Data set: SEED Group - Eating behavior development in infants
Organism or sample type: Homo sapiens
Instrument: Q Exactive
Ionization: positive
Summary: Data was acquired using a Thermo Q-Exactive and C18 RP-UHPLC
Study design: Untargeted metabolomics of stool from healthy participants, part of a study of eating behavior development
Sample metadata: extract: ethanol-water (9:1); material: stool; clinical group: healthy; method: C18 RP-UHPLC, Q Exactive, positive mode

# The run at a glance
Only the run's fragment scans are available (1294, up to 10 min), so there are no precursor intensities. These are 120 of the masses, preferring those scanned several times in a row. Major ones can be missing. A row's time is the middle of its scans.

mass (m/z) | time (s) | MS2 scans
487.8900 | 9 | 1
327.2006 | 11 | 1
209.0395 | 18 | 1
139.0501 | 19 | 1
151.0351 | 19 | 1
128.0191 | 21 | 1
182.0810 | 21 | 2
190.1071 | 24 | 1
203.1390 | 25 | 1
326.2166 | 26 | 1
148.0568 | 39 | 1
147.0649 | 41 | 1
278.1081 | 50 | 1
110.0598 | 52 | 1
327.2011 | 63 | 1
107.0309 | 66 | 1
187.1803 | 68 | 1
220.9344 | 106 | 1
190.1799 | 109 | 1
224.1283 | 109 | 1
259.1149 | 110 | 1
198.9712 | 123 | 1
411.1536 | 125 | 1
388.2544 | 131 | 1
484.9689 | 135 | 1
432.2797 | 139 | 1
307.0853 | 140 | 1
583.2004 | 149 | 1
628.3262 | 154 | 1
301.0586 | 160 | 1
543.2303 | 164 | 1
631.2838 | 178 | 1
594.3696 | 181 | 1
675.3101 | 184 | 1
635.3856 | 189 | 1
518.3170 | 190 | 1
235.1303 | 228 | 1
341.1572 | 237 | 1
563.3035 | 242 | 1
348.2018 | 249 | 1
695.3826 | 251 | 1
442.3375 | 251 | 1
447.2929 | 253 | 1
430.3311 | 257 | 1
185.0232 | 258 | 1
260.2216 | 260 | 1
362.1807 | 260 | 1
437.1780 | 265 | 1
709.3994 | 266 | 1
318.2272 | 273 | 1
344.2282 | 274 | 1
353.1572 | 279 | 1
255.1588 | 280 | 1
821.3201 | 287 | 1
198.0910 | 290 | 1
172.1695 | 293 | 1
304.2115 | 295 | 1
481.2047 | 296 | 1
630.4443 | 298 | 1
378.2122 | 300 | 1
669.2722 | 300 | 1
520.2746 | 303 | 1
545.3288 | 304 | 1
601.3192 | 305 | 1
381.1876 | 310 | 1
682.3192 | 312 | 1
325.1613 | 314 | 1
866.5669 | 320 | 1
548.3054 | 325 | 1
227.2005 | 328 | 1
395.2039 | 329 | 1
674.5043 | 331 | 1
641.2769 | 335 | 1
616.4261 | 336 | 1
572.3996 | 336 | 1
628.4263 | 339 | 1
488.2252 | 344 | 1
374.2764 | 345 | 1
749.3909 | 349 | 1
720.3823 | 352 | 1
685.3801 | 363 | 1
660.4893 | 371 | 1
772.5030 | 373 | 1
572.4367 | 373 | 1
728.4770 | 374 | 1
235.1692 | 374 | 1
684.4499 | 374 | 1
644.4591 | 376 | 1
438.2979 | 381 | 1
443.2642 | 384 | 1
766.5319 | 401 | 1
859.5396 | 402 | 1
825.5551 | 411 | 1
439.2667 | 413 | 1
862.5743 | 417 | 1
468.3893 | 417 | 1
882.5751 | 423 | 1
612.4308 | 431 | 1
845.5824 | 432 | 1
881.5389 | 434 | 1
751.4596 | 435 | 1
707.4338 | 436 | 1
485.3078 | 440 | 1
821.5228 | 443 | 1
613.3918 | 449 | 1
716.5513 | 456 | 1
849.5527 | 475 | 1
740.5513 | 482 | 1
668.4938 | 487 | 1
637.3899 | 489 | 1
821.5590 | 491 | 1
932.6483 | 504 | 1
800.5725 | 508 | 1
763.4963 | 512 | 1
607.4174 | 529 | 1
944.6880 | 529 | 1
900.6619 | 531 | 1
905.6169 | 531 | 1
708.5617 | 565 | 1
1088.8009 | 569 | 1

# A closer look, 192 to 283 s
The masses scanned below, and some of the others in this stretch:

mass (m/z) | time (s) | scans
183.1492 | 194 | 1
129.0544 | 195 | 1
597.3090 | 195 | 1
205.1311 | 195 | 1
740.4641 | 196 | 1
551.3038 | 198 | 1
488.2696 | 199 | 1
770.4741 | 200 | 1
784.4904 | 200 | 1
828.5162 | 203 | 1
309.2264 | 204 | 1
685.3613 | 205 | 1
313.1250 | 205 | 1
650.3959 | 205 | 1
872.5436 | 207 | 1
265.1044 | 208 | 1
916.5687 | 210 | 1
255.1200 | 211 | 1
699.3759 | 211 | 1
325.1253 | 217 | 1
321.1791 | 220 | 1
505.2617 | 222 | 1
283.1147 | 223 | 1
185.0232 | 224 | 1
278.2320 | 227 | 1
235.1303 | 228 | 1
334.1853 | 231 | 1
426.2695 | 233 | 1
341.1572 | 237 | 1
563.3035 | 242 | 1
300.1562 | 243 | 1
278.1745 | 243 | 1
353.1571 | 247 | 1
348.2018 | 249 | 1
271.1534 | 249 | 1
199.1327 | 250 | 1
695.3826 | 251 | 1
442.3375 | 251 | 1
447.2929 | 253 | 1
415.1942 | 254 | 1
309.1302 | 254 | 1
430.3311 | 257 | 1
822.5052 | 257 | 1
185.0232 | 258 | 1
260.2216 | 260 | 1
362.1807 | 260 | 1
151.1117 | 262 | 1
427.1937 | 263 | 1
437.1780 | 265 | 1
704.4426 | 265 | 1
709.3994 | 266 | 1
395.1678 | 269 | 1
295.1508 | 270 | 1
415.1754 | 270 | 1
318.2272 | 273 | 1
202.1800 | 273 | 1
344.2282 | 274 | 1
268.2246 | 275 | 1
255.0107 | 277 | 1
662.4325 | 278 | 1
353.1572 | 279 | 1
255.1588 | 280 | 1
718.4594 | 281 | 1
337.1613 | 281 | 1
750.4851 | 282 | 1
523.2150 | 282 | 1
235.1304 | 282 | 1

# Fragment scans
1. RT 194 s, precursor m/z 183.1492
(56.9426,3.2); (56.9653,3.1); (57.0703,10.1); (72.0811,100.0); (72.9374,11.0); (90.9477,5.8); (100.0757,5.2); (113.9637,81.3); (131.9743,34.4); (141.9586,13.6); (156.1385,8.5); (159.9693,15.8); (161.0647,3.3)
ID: Ion C10H19N2O+, likely [M+H]+ of C10H18N2O; structure open. Much of the strong signal is not assigned to this ion.

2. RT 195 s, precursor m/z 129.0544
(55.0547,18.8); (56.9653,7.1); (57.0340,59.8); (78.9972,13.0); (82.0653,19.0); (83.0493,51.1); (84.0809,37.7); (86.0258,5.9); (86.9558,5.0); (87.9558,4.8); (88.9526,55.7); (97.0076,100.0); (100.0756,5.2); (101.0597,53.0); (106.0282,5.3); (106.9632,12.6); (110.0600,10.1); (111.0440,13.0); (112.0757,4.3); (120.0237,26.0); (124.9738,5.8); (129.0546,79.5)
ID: Precursor loses H2O to 111.0440, CO to 101.0597, CH2O2 to 83.0493, C2H2O3 to 55.0547. Low-mass fragments fit 111.0440 C6H7O2+, 101.0597 C5H9O2+, 83.0493 C5H7O+, 57.0340 C3H5O+, 55.0547 C4H7+. No formula scored well. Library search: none.

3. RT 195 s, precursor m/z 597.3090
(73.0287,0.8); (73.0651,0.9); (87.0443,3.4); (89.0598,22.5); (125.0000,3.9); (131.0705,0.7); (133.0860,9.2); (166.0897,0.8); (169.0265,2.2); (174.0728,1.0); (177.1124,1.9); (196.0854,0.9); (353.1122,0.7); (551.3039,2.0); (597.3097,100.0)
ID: Ion C25H50NaO14+, likely [M+Na]+ of C25H50O14; structure open. Another ion of the same compound would help confirm this.
Peak formulas, by exact mass: m/z 73.0651 C4H9O+; m/z 87.0443 C4H7O2+; m/z 89.0598 C4H9O2+; m/z 177.1124 C8H17O4+; m/z 551.3039 C24H48NaO12+ loss of CH2O2; m/z 597.3097 C25H50NaO14+ precursor

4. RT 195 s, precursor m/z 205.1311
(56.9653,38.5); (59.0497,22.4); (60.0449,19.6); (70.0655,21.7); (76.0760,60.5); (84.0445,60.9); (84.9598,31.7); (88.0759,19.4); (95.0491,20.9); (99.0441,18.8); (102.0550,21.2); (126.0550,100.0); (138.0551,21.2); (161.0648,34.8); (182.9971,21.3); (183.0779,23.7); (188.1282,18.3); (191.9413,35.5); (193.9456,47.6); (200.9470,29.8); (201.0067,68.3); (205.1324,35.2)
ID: Comes out with scan 1, and together they fit one molecule, C10H18N2O, as [M+H]+ there and [M+Na]+ here. The ion is then C10H18N2NaO+.

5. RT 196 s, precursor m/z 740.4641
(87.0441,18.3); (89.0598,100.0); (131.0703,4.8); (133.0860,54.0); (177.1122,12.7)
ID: [M+NH4]+ of C32H66O17, probably HO-PEG16-OH, OCCOCCOCCOCCOCCOCCOCCOCCOCCOCCOCCOCCOCCOCCOCCOCCO.
Possible structures for C32H66O17 [M+NH4]+ (probability): 0.84 HO-PEG16-OH, OCCOCCOCCOCCOCCOCCOCCOCCOCCOCCOCCOCCOCCOCCOCCOCCO; 0.16 not listed
Peak formulas, by exact mass: m/z 87.0441 C4H7O2+; m/z 89.0598 C4H9O2+ (piece *CCOCCO); m/z 131.0703 C6H11O3+; m/z 177.1122 C8H17O4+ (piece *CCOCCOCCOCCO)

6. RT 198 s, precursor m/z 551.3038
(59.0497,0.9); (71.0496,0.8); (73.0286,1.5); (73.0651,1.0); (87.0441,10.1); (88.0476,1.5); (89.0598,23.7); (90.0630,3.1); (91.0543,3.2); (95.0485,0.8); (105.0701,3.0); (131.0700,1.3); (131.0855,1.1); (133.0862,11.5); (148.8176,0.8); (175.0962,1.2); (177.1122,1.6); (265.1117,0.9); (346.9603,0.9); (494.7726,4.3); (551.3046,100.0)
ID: Ion C24H48NaO12+, likely [M+Na]+ of C24H48O12; structure open. Another ion of the same compound would help confirm this.
Peak formulas, by exact mass: m/z 73.0286 C3H5O2+; m/z 73.0651 C4H9O+; m/z 87.0441 C4H7O2+; m/z 89.0598 C4H9O2+; m/z 91.0543 C7H7+; m/z 105.0701 C8H9+; m/z 131.0700 C6H11O3+; m/z 131.0855 C10H11+; m/z 175.0962 C8H15O4+; m/z 177.1122 C8H17O4+; m/z 551.3046 C24H48NaO12+ precursor

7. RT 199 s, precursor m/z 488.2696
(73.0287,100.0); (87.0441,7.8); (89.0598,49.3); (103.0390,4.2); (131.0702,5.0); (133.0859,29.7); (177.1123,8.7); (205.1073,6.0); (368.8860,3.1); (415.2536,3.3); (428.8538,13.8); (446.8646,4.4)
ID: Ion formula probably C20H42NO12+.
Possible structures for C20H38O12 [M+NH4]+ (probability): 0.12 O=COCCOCCOCCOCCOCCOCCOCCOCCOCCOC=O (in silico); 0.07 O=C(O)CCOCCOCCOCCOCCOCCOCCOCCOCCC(=O)O; 0.81 not listed
Peak formulas, by exact mass: m/z 73.0287 C3H5O2+; m/z 87.0441 C4H7O2+; m/z 89.0598 C4H9O2+; m/z 103.0390 C4H7O3+; m/z 131.0702 C6H11O3+; m/z 177.1123 C8H17O4+; m/z 205.1073 C9H17O5+

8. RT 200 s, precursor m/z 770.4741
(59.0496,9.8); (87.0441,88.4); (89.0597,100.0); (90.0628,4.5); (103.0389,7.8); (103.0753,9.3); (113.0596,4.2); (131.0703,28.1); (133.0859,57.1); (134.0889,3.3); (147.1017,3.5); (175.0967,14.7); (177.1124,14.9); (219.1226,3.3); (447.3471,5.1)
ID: Ion formula probably C33H72NO18+.
Peak formulas, by exact mass: m/z 59.0496 C3H7O+; m/z 87.0441 C4H7O2+; m/z 89.0597 C4H9O2+; m/z 103.0389 C4H7O3+; m/z 103.0753 C5H11O2+; m/z 113.0596 C6H9O2+; m/z 131.0703 C6H11O3+; m/z 175.0967 C8H15O4+; m/z 177.1124 C8H17O4+

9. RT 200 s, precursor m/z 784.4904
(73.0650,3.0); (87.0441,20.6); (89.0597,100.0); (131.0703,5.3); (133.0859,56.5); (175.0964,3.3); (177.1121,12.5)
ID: [M+NH4]+ of C34H70O18, probably HO-PEG17-OH, OCCOCCOCCOCCOCCOCCOCCOCCOCCOCCOCCOCCOCCOCCOCCOCCOCCO.
Possible structures for C34H70O18 [M+NH4]+ (probability): 0.87 HO-PEG17-OH, OCCOCCOCCOCCOCCOCCOCCOCCOCCOCCOCCOCCOCCOCCOCCOCCOCCO; 0.13 not listed
Peak formulas, by exact mass: m/z 87.0441 C4H7O2+; m/z 89.0597 C4H9O2+ (piece *CCOCCO); m/z 131.0703 C6H11O3+; m/z 177.1121 C8H17O4+ (piece *CCOCCOCCOCCO)

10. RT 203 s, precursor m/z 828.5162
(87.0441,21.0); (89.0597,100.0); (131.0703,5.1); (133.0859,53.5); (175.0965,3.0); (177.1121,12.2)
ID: [M+NH4]+ of C36H74O19, probably OCCOCCOCCOCCOCCOCCOCCOCCOCCOCCOCCOCCOCCOCCOCCOCCOCCOCCO. Class: Organooxygen compounds.
Possible structures for C36H74O19 [M+NH4]+ (probability): 0.70 OCCOCCOCCOCCOCCOCCOCCOCCOCCOCCOCCOCCOCCOCCOCCOCCOCCOCCO; 0.30 not listed
Peak formulas, by exact mass: m/z 87.0441 C4H7O2+; m/z 89.0597 C4H9O2+ (piece *CCOCCO); m/z 131.0703 C6H11O3+; m/z 177.1121 C8H17O4+ (piece *CCOCCOCCOCCO)

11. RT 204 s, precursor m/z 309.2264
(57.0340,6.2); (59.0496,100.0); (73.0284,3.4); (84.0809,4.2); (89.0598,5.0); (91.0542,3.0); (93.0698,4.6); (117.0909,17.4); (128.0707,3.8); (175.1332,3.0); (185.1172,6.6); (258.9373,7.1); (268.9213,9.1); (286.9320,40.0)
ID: Ion C15H33O6+, likely [M+H]+ of C15H32O6; structure open.
Possible structures for C15H32O6 [M+H]+ (probability): 0.26 PPG (5), CC(O)COC(C)COC(C)COC(C)COC(C)CO; 0.74 not listed
Peak formulas, by exact mass: m/z 57.0340 C3H5O+; m/z 59.0496 C3H7O+; m/z 89.0598 C4H9O2+; m/z 93.0698 C7H9+; m/z 117.0909 C6H13O2+

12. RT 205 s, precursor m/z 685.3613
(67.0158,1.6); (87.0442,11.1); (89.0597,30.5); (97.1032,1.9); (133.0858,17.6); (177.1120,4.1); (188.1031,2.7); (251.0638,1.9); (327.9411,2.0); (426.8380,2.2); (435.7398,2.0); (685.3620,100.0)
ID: Ion C29H58NaO16+, likely [M+Na]+ of C29H58O16; structure open. Class: Carboxylic acids and derivatives. Another ion of the same compound would help confirm this.
Peak formulas, by exact mass: m/z 67.0158 C2H4NaO+; m/z 87.0442 C4H7O2+; m/z 89.0597 C4H9O2+; m/z 177.1120 C8H17O4+; m/z 685.3620 C29H58NaO16+ precursor

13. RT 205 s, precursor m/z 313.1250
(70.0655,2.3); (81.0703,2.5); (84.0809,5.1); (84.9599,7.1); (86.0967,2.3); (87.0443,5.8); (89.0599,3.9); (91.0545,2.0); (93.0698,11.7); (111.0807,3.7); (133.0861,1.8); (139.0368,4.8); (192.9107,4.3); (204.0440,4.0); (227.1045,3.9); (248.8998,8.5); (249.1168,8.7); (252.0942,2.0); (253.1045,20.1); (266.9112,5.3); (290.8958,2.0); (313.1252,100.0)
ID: Ion formula probably C11H25N2O4S2+. Another ion of the same compound would help confirm this.
Peak formulas, by exact mass: m/z 70.0655 C4H8N+; m/z 81.0703 C6H9+; m/z 84.0809 C5H10N+; m/z 86.0967 C5H12N+; m/z 87.0443 C4H7O2+; m/z 89.0599 C4H9O2+; m/z 91.0545 C7H7+; m/z 93.0698 C7H9+; m/z 111.0807 C7H11O+; m/z 139.0368 C3H11N2S2+; m/z 253.1045 C9H21N2O2S2+ loss of C2H4O2; m/z 313.1252 C11H25N2O4S2+ precursor

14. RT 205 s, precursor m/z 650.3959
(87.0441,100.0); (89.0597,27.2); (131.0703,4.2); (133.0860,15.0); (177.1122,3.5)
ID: [M+NH4]+ of C28H56O15, probably CC(=O)OCCOCCOCCOCCOCCOCCOCCOCCOCCOCCOCCOCCOCCO.
Possible structures for C28H56O15 [M+NH4]+ (probability): 0.75 CC(=O)OCCOCCOCCOCCOCCOCCOCCOCCOCCOCCOCCOCCOCCO; 0.25 not listed
Peak formulas, by exact mass: m/z 87.0441 C4H7O2+; m/z 89.0597 C4H9O2+; m/z 131.0703 C6H11O3+

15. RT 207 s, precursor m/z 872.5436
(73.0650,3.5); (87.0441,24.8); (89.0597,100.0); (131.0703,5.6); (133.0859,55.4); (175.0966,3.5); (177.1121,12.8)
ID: [M+NH4]+ of C38H78O20, probably OCCOCCOCCOCCOCCOCCOCCOCCOCCOCCOCCOCCOCCOCCOCCOCCOCCOCCOCCO.
Possible structures for C38H78O20 [M+NH4]+ (probability): 0.73 OCCOCCOCCOCCOCCOCCOCCOCCOCCOCCOCCOCCOCCOCCOCCOCCOCCOCCOCCO; 0.27 not listed
Peak formulas, by exact mass: m/z 87.0441 C4H7O2+; m/z 89.0597 C4H9O2+ (piece *CCOCCO); m/z 131.0703 C6H11O3+; m/z 177.1121 C8H17O4+ (piece *CCOCCOCCOCCO)

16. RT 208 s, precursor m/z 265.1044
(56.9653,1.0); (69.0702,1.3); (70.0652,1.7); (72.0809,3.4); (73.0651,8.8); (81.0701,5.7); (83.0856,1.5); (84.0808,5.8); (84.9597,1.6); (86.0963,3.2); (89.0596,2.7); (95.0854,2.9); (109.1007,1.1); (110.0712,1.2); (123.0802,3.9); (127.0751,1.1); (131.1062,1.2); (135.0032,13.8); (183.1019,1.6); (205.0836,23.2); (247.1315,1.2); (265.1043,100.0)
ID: Precursor loses C2H4O2 to 205.0836. Low-mass fragments fit 123.0802 C8H11O+, 110.0712 C5H8N3+, 95.0854 C7H11+, 89.0596 C4H9O2+, 86.0963 C5H12N+, 84.0808 C5H10N+, 83.0856 C6H11+, 81.0701 C6H9+, 73.0651 C4H9O+, 72.0809 C4H10N+, 70.0652 C4H8N+, 69.0702 C5H9+. No formula scored well. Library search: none.

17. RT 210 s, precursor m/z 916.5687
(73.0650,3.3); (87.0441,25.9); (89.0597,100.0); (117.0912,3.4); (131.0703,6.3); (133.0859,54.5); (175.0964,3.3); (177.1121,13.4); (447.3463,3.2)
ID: [M+NH4]+ of C40H82O21, probably OCCOCCOCCOCCOCCOCCOCCOCCOCCOCCOCCOCCOCCOCCOCCOCCOCCOCCOCCOCCO.
Possible structures for C40H82O21 [M+NH4]+ (probability): 0.77 OCCOCCOCCOCCOCCOCCOCCOCCOCCOCCOCCOCCOCCOCCOCCOCCOCCOCCOCCOCCO; 0.23 not listed
Peak formulas, by exact mass: m/z 87.0441 C4H7O2+; m/z 89.0597 C4H9O2+ (piece *CCOCCO); m/z 131.0703 C6H11O3+; m/z 177.1121 C8H17O4+ (piece *CCOCCOCCOCCO)

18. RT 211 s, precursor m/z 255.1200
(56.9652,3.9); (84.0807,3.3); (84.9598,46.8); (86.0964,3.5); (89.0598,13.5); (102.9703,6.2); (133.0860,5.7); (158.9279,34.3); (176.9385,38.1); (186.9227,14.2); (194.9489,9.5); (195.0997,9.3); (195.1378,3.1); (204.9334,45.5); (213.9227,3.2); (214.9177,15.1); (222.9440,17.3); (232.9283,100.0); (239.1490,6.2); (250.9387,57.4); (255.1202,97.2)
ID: Likely inorganic or metal-containing ion.

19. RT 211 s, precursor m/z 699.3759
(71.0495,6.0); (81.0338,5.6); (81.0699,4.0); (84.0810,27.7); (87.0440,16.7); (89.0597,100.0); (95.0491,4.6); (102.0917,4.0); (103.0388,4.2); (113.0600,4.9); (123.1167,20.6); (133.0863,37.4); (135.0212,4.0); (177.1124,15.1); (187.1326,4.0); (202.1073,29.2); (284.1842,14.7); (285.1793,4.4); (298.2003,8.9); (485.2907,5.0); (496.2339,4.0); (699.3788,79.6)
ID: Low-mass fragments fit 123.1167 C9H15+, 89.0597 C4H9O2+, 87.0440 C4H7O2+, 84.0810 C5H10N+, 81.0338 C5H5O+, 71.0495 C4H7O+. No formula scored well. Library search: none.

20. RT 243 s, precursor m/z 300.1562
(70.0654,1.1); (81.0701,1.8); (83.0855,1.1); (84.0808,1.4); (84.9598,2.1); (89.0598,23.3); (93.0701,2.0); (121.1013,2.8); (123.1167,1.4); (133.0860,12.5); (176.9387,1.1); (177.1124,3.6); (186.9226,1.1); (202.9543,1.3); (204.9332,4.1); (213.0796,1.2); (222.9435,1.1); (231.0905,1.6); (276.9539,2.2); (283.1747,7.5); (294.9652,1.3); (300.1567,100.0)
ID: Low-mass fragments fit 123.1167 C9H15+, 121.1013 C9H13+, 93.0701 C7H9+, 89.0598 C4H9O2+, 84.0808 C5H10N+, 81.0701 C6H9+. No formula scored well. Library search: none.

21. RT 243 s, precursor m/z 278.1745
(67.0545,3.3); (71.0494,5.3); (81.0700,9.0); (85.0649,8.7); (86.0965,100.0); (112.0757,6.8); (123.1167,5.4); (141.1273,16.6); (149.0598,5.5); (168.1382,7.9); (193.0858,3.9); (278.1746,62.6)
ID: [M+H]+ of C16H23NO3, probably O=C(CCCCc1ccc(O)c(O)c1)N1CCCCC1.
Possible structures for C16H23NO3 [M+H]+ (probability): 0.77 O=C(CCCCc1ccc(O)c(O)c1)N1CCCCC1; 0.23 not listed
Peak formulas, by exact mass: m/z 71.0494 C4H7O+; m/z 81.0700 C6H9+; m/z 85.0649 C5H9O+; m/z 86.0965 C5H12N+ (piece *N1CCCCC1); m/z 112.0757 C6H10NO+ (piece *C(=O)N1CCCCC1); m/z 123.1167 C9H15+; m/z 141.1273 C9H17O+; m/z 149.0598 C9H9O2+; m/z 168.1382 C10H18NO+ (piece *CCCCC(=O)N1CCCCC1); m/z 278.1746 C16H24NO3+ precursor

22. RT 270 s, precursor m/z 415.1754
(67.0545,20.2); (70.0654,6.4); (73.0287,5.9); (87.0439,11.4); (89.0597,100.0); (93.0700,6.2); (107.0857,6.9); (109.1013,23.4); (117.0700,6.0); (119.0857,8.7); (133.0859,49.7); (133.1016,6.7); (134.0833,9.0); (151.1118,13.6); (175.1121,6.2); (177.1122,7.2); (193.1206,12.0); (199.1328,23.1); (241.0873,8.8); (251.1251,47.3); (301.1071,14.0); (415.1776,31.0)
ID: Low-mass fragments fit 151.1118 C10H15O+, 119.0857 C9H11+, 117.0700 C9H9+, 109.1013 C8H13+, 107.0857 C8H11+, 93.0700 C7H9+, 89.0597 C4H9O2+, 87.0439 C4H7O2+, 73.0287 C3H5O2+, 70.0654 C4H8N+, 67.0545 C5H7+. No formula scored well. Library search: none.

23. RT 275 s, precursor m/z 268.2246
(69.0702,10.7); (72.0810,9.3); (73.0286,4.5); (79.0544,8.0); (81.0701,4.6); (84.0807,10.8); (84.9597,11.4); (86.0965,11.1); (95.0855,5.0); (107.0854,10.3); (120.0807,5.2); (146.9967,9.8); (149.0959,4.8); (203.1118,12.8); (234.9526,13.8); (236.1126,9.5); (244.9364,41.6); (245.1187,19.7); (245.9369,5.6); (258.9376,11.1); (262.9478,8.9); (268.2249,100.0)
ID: Low-mass fragments fit 86.0965 C5H12N+, 72.0810 C4H10N+. No formula scored well. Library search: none.

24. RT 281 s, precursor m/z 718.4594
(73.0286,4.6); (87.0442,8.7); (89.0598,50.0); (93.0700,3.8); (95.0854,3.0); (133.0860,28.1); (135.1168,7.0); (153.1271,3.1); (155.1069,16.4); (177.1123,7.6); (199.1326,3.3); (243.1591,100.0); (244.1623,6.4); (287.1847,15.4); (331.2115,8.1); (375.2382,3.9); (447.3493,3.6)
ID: Ion C33H68NO15+, likely [M+NH4]+ of C33H64O15; structure open.
Peak formulas, by exact mass: m/z 73.0286 C3H5O2+; m/z 87.0442 C4H7O2+; m/z 89.0598 C4H9O2+; m/z 135.1168 C10H15+; m/z 155.1069 C9H15O2+; m/z 177.1123 C8H17O4+; m/z 243.1591 C13H23O4+; m/z 287.1847 C15H27O5+; m/z 331.2115 C17H31O6+

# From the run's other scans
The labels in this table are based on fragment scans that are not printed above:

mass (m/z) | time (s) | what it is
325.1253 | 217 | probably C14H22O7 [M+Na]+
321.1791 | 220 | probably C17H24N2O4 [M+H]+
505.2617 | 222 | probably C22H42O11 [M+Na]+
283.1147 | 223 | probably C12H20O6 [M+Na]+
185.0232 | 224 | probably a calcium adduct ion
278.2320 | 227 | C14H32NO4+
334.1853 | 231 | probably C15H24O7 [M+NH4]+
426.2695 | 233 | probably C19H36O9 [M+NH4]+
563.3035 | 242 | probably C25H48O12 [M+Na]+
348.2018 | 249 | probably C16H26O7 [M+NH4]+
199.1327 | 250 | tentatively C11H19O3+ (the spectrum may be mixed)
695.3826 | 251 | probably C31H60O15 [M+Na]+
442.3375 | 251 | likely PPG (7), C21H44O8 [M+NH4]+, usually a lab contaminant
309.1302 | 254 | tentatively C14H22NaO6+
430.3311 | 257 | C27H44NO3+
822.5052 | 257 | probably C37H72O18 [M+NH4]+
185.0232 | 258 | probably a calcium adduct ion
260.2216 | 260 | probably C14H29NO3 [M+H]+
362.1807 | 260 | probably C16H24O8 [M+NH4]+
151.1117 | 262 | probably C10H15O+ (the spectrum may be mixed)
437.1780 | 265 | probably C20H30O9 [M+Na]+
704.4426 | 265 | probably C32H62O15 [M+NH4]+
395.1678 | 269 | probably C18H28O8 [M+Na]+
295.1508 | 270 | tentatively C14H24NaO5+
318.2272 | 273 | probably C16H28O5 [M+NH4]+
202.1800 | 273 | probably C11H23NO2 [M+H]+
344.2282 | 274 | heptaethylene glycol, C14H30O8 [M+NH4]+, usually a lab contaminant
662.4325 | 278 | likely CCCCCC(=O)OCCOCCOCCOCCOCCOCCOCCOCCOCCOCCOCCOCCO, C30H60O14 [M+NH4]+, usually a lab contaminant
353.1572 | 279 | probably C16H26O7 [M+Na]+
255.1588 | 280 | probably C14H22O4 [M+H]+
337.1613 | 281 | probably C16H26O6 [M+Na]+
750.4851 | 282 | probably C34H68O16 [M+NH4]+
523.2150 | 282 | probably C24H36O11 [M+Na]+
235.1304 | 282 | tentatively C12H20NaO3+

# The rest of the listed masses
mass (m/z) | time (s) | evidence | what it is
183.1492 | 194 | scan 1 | probably C10H18N2O [M+H]+ (the spectrum may be mixed)
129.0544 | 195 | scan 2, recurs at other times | unknown (perhaps background, or a peak's tail)
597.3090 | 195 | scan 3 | probably C25H50O14 [M+Na]+
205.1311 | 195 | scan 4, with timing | probably [M+Na]+ of the molecule that gives 183.1492 (C10H18N2O)
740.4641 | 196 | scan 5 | likely HO-PEG16-OH, C32H66O17 [M+NH4]+, usually a lab contaminant
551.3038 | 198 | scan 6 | probably C24H48O12 [M+Na]+
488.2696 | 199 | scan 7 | tentatively C20H42NO12+
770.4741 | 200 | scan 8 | tentatively C33H72NO18+, in a PEG-type series, so probably a contaminant
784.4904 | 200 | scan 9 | likely HO-PEG17-OH, C34H70O18 [M+NH4]+, usually a lab contaminant
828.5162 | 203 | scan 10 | likely OCCOCCOCCOCCOCCOCCOCCOCCOCCOCCOCCOCCOCCOCCOCCOCCOCCOCCO, C36H74O19 [M+NH4]+, usually a lab contaminant
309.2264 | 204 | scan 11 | probably C15H32O6 [M+H]+
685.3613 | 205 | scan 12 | probably C29H58O16 [M+Na]+
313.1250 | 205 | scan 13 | tentatively C11H25N2O4S2+
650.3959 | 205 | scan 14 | likely CC(=O)OCCOCCOCCOCCOCCOCCOCCOCCOCCOCCOCCOCCOCCO, C28H56O15 [M+NH4]+, usually a lab contaminant
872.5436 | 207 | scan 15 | likely OCCOCCOCCOCCOCCOCCOCCOCCOCCOCCOCCOCCOCCOCCOCCOCCOCCOCCOCCO, C38H78O20 [M+NH4]+, usually a lab contaminant
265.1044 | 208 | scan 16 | unknown
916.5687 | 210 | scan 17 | likely OCCOCCOCCOCCOCCOCCOCCOCCOCCOCCOCCOCCOCCOCCOCCOCCOCCOCCOCCOCCO, C40H82O21 [M+NH4]+, usually a lab contaminant
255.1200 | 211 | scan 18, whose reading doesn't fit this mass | unknown
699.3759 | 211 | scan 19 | unknown
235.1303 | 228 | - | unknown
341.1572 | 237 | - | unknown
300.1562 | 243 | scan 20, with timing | probably [M+Na]+ of the molecule that gives 278.1745 (likely O=C(CCCCc1ccc(O)c(O)c1)N1CCCCC1)
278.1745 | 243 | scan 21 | likely O=C(CCCCc1ccc(O)c(O)c1)N1CCCCC1, C16H23NO3 [M+H]+
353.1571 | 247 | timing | probably [M+Na]+ of the molecule that gives 348.2018 (C16H26O7)
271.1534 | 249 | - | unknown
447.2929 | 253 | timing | probably [M+Na]+ of the molecule that gives 442.3375 (likely PPG (7)), usually a lab contaminant
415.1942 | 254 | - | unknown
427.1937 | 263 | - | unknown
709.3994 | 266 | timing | probably [M+Na]+ of the molecule that gives 704.4426 (C32H62O15)
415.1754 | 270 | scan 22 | unknown
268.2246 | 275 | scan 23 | unknown
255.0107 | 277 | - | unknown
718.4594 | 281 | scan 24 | probably C33H64O15 [M+NH4]+

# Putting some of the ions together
- At 194 s, 2 masses probably come from one molecule, C10H18N2O: 183.1492 [M+H]+ and 205.1311 [M+Na]+.
- At 243 s, 2 masses probably come from one molecule, likely O=C(CCCCc1ccc(O)c(O)c1)N1CCCCC1 (C16H23NO3): 278.1745 [M+H]+ and 300.1562 [M+Na]+.
- At 249 s, 2 masses probably come from one molecule, C16H26O7: 348.2018 [M+NH4]+ and 353.1571 [M+Na]+.
- At 251 s, 2 masses probably come from one molecule, likely PPG (7) (C21H44O8), usually a lab contaminant: 442.3375 [M+NH4]+ and 447.2929 [M+Na]+.
- At 265 s, 2 masses probably come from one molecule, C32H62O15: 704.4426 [M+NH4]+ and 709.3994 [M+Na]+.